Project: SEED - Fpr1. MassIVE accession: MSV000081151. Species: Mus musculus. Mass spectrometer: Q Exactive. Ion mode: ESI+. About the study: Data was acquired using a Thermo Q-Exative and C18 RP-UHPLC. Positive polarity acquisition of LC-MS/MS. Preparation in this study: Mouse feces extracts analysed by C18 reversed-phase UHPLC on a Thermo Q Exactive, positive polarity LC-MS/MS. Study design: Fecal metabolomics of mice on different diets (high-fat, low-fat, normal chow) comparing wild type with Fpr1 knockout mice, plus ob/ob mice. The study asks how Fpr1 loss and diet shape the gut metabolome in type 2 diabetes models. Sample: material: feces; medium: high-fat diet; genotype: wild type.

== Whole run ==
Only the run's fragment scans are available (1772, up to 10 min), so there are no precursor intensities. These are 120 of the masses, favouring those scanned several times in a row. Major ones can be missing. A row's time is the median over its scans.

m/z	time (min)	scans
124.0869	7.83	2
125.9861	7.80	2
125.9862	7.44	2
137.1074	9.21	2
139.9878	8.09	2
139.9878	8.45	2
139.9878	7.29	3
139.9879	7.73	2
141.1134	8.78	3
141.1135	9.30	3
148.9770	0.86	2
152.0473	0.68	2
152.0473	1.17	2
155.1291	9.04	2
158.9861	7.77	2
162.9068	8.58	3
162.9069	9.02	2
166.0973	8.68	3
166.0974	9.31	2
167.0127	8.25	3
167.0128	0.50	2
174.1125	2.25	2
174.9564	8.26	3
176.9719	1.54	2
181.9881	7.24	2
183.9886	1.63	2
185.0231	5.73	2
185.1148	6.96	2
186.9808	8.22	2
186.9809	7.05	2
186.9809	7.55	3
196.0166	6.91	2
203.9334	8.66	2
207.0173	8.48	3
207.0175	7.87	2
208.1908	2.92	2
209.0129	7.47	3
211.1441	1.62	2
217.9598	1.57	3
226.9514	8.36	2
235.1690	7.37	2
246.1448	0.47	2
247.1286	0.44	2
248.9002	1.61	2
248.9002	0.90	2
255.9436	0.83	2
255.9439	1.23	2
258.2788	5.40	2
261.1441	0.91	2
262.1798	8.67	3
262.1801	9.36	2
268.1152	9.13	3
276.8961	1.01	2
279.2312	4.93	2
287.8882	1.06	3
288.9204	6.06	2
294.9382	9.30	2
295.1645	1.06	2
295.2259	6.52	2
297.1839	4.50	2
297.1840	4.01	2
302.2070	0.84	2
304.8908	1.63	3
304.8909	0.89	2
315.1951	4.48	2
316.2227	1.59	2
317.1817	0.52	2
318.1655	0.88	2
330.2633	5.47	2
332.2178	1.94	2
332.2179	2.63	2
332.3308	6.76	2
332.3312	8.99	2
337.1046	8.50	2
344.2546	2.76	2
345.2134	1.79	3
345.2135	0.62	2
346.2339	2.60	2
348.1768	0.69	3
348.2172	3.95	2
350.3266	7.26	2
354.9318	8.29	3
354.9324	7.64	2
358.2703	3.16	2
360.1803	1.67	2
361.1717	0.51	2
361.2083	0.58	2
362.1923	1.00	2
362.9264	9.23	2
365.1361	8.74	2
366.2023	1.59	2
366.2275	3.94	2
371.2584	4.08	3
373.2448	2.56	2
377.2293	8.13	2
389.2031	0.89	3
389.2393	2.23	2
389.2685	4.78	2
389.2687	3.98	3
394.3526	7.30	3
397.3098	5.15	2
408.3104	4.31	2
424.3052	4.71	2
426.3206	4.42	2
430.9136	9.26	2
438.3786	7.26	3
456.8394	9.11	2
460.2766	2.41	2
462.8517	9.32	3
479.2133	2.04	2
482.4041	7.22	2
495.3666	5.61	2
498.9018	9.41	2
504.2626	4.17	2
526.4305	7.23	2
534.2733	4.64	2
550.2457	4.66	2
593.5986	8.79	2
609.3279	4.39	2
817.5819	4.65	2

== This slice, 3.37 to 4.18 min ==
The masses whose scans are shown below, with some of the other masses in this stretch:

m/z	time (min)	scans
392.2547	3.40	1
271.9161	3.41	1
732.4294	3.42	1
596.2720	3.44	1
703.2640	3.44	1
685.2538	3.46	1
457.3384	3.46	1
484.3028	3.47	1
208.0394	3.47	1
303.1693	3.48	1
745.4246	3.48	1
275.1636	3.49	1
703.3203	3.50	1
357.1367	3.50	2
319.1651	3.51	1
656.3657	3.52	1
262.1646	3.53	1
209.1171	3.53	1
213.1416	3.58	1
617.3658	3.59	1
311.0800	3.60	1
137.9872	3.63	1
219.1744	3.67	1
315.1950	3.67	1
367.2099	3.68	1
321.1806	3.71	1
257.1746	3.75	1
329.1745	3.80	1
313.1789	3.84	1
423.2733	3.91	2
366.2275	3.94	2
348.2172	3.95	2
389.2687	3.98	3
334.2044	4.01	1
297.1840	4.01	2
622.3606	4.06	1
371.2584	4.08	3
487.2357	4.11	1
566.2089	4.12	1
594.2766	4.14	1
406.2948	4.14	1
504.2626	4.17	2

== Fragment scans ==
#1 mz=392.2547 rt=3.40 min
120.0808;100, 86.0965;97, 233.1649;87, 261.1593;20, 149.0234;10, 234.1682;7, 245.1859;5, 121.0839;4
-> Tentatively Phe-Leu-Ile, CCC(C)C(NC(=O)C(CC(C)C)NC(=O)C(N)Cc1ccccc1)C(=O)O or a related isomer (C21H33N3O4, [M+H]+). Estimated probability 0.52.
Peaks: 86.0965 C5H12N+; 120.0808 C8H10N+; 149.0234 C8H5O3+; 233.1649 C14H21N2O+ (C7H13NO3 lost); 245.1859 C12H25N2O3+ (C9H9NO lost); 261.1593 C15H21N2O2+ (C6H13NO2 lost)

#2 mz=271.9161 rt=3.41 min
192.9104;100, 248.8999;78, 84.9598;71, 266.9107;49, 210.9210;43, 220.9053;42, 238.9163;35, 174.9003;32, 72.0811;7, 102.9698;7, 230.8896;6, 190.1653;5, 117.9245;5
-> Reads as inorganic or metal-containing ion. Estimated probability 0.80.

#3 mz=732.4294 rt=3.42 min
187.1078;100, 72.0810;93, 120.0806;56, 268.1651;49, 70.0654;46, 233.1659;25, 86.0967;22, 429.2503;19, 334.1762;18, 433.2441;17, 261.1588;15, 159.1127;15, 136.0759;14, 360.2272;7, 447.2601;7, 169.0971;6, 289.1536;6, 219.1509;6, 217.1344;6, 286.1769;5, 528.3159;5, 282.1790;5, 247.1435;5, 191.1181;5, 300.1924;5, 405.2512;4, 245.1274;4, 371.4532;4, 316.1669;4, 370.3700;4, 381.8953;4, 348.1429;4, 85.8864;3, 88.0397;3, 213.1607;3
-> Small ions: 169.0971 C8H13N2O2+, 159.1127 C7H15N2O2+, 136.0759 C8H10NO+, 120.0806 C8H10N+, 86.0967 C5H12N+, 72.0810 C4H10N+, 70.0654 C4H8N+. No formula scored well. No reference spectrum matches.

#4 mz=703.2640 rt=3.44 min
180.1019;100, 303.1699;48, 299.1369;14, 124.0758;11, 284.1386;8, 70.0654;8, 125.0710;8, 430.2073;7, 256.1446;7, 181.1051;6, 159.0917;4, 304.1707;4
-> Tentative composition C33H43N4O11S+. This ion alone may not settle the call. Estimated probability 0.56.
Peaks: 70.0654 C4H8N+; 124.0758 C7H10NO+; 125.0710 C6H9N2O+; 159.0917 C10H11N2+; 180.1019 C10H14NO2+; 256.1446 C15H18N3O+; 284.1386 C16H18N3O2+; 299.1369 C14H21NO6+•; 303.1699 C17H23N2O3+; 430.2073 C20H32NO9+

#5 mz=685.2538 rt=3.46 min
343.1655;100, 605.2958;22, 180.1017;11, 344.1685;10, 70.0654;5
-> Tentative composition C33H41N4O10S+. Estimated probability 0.71. Class: Tetrapyrroles and derivatives. A better scan would help confirm this.
Peaks: 70.0654 C4H8N+; 180.1017 C10H14NO2+; 605.2958 C33H41N4O7+ (SO3 lost)

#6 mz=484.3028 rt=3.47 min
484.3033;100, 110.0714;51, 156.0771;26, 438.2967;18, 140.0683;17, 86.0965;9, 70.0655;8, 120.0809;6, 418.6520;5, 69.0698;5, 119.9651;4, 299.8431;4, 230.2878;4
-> Ion C24H42N3O7+, likely [M+H]+ of C24H41N3O7; structure open. Estimated probability 0.78. Class: Carboxylic acids and derivatives.
Chance of each structure for C24H41N3O7 [M+H]+: CC(CCCCCCCCCC(=O)NC(Cc1cnc[nH]1)C(=O)O)OC1OC(C)C(O)CC1O (in silico) (11%); something else (89%)
Peaks: 69.0698 C5H9+; 70.0655 C4H8N+; 86.0965 C5H12N+; 110.0714 C5H8N3+; 120.0809 C8H10N+; 156.0771 C6H10N3O2+; 438.2967 C23H40N3O5+ (CH2O2 lost); 484.3033 C24H42N3O7+ precursor

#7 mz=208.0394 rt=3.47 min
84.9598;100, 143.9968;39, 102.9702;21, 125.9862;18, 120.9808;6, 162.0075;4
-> Likely calcium adduct ion: CaC7H10N3O2+. Estimated probability 0.80.

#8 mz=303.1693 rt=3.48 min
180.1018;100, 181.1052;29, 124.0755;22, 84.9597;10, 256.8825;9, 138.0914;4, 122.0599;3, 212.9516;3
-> Tentative composition C17H23N2O3+. Estimated probability 0.53.
Peaks: 124.0755 C7H10NO+ (C10H13NO2 lost); 138.0914 C8H12NO+ (C9H11NO2 lost); 180.1018 C10H14NO2+ (C7H9NO lost)

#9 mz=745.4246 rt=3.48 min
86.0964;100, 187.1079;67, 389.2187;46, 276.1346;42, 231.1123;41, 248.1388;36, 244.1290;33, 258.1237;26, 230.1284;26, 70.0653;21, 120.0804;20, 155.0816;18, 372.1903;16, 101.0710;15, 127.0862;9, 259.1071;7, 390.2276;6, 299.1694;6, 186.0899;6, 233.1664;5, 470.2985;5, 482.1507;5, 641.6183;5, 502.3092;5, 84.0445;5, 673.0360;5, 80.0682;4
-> Tentative composition C36H57N8O9+. Estimated probability 0.69.
Peaks: 70.0653 C4H8N+; 84.0445 C4H6NO+; 86.0964 C5H12N+; 101.0710 C4H9N2O+; 120.0804 C8H10N+; 127.0862 C6H11N2O+; 155.0816 C7H11N2O2+; 187.1079 C8H15N2O3+; 230.1284 C13H16N3O+; 231.1123 C13H15N2O2+; 244.1290 C10H18N3O4+; 248.1388 C13H18N3O2+; 258.1237 C14H16N3O2+; 259.1071 C14H15N2O3+; 276.1346 C14H18N3O3+; 299.1694 C12H27O8+; 470.2985 C22H40N5O6+

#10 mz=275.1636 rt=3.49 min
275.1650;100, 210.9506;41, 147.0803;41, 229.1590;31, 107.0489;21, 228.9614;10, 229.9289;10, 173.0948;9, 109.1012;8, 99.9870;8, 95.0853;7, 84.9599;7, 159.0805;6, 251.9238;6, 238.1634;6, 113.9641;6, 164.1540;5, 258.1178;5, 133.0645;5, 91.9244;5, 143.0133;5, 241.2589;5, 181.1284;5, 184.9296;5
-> Composition C17H23O3+; not identified further. A better scan would help confirm this.

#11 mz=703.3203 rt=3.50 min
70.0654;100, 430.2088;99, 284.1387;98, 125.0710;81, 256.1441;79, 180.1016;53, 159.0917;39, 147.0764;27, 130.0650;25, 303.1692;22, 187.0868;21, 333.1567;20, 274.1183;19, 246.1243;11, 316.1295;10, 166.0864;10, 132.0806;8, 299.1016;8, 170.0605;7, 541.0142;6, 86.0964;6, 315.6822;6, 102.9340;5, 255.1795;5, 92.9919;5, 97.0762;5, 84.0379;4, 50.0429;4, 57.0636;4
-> [M+H]+ of C35H42N8O8; probably NC(=O)CCC(NC(=O)C(Cc1c[nH]c2ccccc12)NC(=O)C1CCCN1C(=O)C(Cc1c[nH]c2ccccc12)NC(=O)C(N)CO)C(=O)O or a near isomer. Estimated probability 0.74.
Peaks: 70.0654 C4H8N+; 86.0964 C5H12N+; 97.0762 C5H9N2+; 125.0710 C6H9N2O+; 130.0650 C9H8N+; 132.0806 C9H10N+; 147.0764 C5H11N2O3+; 159.0917 C10H11N2+; 166.0864 C9H12NO2+; 170.0605 C11H8NO+; 180.1016 C10H14NO2+; 187.0868 C11H11N2O+; 246.1243 C13H16N3O2+; 256.1441 C15H18N3O+; 274.1183 C14H16N3O3+; 284.1387 C16H18N3O2+; 430.2088 C21H28N5O5+

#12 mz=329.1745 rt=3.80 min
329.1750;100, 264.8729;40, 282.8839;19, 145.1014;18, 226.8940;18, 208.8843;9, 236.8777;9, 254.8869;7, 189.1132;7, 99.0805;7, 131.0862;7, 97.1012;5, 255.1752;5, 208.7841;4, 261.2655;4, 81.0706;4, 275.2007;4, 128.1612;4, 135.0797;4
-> Tentative composition C20H25O4+.

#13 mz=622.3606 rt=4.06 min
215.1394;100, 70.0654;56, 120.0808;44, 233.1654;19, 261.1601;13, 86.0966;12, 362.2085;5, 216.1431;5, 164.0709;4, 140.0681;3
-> Ion C34H48N5O6+, likely [M+H]+ of C34H47N5O6; structure open. Estimated probability 0.96.
Peaks: 70.0654 C4H8N+; 86.0966 C5H12N+; 120.0808 C8H10N+; 215.1394 C10H19N2O3+; 233.1654 C14H21N2O+; 261.1601 C15H21N2O2+; 362.2085 C19H28N3O4+

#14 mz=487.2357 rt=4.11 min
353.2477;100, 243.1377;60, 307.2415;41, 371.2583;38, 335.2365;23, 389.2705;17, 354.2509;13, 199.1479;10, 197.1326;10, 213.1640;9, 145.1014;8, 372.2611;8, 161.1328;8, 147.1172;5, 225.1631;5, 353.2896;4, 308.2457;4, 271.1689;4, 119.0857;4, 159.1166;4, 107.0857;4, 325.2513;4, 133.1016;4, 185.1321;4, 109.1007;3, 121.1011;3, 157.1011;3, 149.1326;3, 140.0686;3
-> Ion C24H39O8S+, likely [M+H]+ of C24H38O8S; structure open.

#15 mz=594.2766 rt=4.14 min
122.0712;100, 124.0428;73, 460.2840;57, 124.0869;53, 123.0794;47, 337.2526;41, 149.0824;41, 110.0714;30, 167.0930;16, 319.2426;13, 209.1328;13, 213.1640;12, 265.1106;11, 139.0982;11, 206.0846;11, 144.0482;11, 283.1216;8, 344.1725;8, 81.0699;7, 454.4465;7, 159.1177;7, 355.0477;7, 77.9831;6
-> Small ions: 149.0824 C7H9N4+, 124.0869 C6H10N3+, 122.0712 C6H8N3+, 110.0714 C5H8N3+, 81.0699 C6H9+. No formula scored well. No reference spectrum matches.

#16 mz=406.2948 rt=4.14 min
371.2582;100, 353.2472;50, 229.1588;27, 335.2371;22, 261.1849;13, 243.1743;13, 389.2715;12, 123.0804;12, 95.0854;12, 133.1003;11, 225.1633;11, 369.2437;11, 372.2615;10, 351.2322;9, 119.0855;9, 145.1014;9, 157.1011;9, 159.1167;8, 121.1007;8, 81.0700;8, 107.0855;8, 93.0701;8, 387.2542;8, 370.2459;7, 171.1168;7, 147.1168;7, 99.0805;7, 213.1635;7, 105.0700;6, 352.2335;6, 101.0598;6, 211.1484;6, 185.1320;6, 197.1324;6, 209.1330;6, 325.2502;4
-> [M+NH4]+ of C24H36O4; best candidate, uncertain: 3,12-Diketocholanic acid, CC(CCC(=O)O)C1CCC2C3CCC4CC(=O)CCC4(C)C3CC(=O)C12C. A better scan would help confirm this. Estimated probability 0.53.
Chance of each structure for C24H36O4 [M+NH4]+: 3,12-Diketocholanic acid, CC(CCC(=O)O)C1CCC2C3CCC4CC(=O)CCC4(C)C3CC(=O)C12C (53%); 3beta-Hydroxy-19-oxochol-5-en-24-oic Acid, CC(CCC(=O)O)C1CCC2C3CC=C4CC(O)CCC4(C=O)C3CCC12C (4%); CC(CCC(=O)O)C1CC(=O)C2=C3CCC4CC(O)CCC4(C)C3CCC21C (4%); something else (39%)
Peaks: 81.0700 C6H9+; 93.0701 C7H9+; 95.0854 C7H11+; 99.0805 C6H11O+; 101.0598 C5H9O2+; 105.0700 C8H9+; 107.0855 C8H11+; 119.0855 C9H11+; 121.1007 C9H13+; 123.0804 C8H11O+; 133.1003 C10H13+; 145.1014 C11H13+; 147.1168 C11H15+; 157.1011 C12H13+; 159.1167 C12H15+; 171.1168 C13H15+; 185.1320 C14H17+; 197.1324 C15H17+; 209.1330 C16H17+; 211.1484 C16H19+; 213.1635 C16H21+ (C8H19NO4 lost); 229.1588 C16H21O+ (C8H19NO3 lost); 243.1743 C17H23O+ (C7H17NO3 lost); 261.1849 C17H25O2+ (C7H15NO2 lost); 335.2371 C24H31O+; 353.2472 C24H33O2+ (2 H2O + NH3 lost); 371.2582 C24H35O3+ (H2O + NH3 lost)

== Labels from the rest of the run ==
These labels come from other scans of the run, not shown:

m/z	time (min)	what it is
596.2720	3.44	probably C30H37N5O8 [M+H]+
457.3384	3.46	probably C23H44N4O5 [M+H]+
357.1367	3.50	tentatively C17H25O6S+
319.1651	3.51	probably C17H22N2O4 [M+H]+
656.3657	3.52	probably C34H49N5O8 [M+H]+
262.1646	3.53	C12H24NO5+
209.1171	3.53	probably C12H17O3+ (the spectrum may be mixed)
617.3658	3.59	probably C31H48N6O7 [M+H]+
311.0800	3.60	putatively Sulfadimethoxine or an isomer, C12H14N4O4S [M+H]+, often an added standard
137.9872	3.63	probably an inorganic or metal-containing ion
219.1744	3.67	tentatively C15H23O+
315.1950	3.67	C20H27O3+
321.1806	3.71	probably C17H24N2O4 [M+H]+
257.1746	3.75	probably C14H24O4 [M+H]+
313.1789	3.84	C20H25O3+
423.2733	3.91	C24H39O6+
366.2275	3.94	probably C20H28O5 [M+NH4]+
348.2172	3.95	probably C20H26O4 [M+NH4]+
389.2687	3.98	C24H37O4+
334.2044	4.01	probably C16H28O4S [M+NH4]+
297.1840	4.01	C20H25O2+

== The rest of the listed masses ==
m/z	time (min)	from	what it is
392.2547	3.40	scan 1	tentatively Phe-Leu-Ile or an isomer, C21H33N3O4 [M+H]+
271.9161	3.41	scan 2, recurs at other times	probably an inorganic or metal-containing ion (perhaps background, or a peak's tail)
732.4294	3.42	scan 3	unassigned
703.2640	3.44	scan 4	tentatively C33H43N4O11S+
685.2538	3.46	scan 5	tentatively C33H41N4O10S+
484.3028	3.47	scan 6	probably C24H41N3O7 [M+H]+
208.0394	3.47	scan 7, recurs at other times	probably a calcium adduct ion (perhaps background, or a peak's tail)
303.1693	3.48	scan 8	tentatively C17H23N2O3+
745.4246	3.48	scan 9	tentatively C36H57N8O9+
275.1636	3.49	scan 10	probably C17H23O3+
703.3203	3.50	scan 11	likely NC(=O)CCC(NC(=O)C(Cc1c[nH]c2ccccc12)NC(=O)C1CCCN1C(=O)C(Cc1c[nH]c2ccccc12)NC(=O)C(N)CO)C(=O)O or an isomer, C35H42N8O8 [M+H]+
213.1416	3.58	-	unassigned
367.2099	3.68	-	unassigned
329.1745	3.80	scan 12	tentatively C20H25O4+
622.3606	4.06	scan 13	probably C34H47N5O6 [M+H]+
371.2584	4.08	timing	probably [M+H-H2O]+ of the molecule that gives 406.2948 (tentatively 3,12-Diketocholanic acid)
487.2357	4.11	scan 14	probably C24H38O8S [M+H]+
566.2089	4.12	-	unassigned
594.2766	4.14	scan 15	unassigned
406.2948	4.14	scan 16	tentatively 3,12-Diketocholanic acid, C24H36O4 [M+NH4]+
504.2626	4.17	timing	probably [M+NH4]+ of the molecule that gives 487.2357 (C24H38O8S)

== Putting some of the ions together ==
- At 4.11 min, 2 masses probably come from one molecule, C24H38O8S: 487.2357 [M+H]+ and 504.2626 [M+NH4]+.
- At 4.14 min, 2 masses probably come from one molecule, tentatively 3,12-Diketocholanic acid (C24H36O4): 406.2948 [M+NH4]+ and 371.2584 [M+H-H2O]+.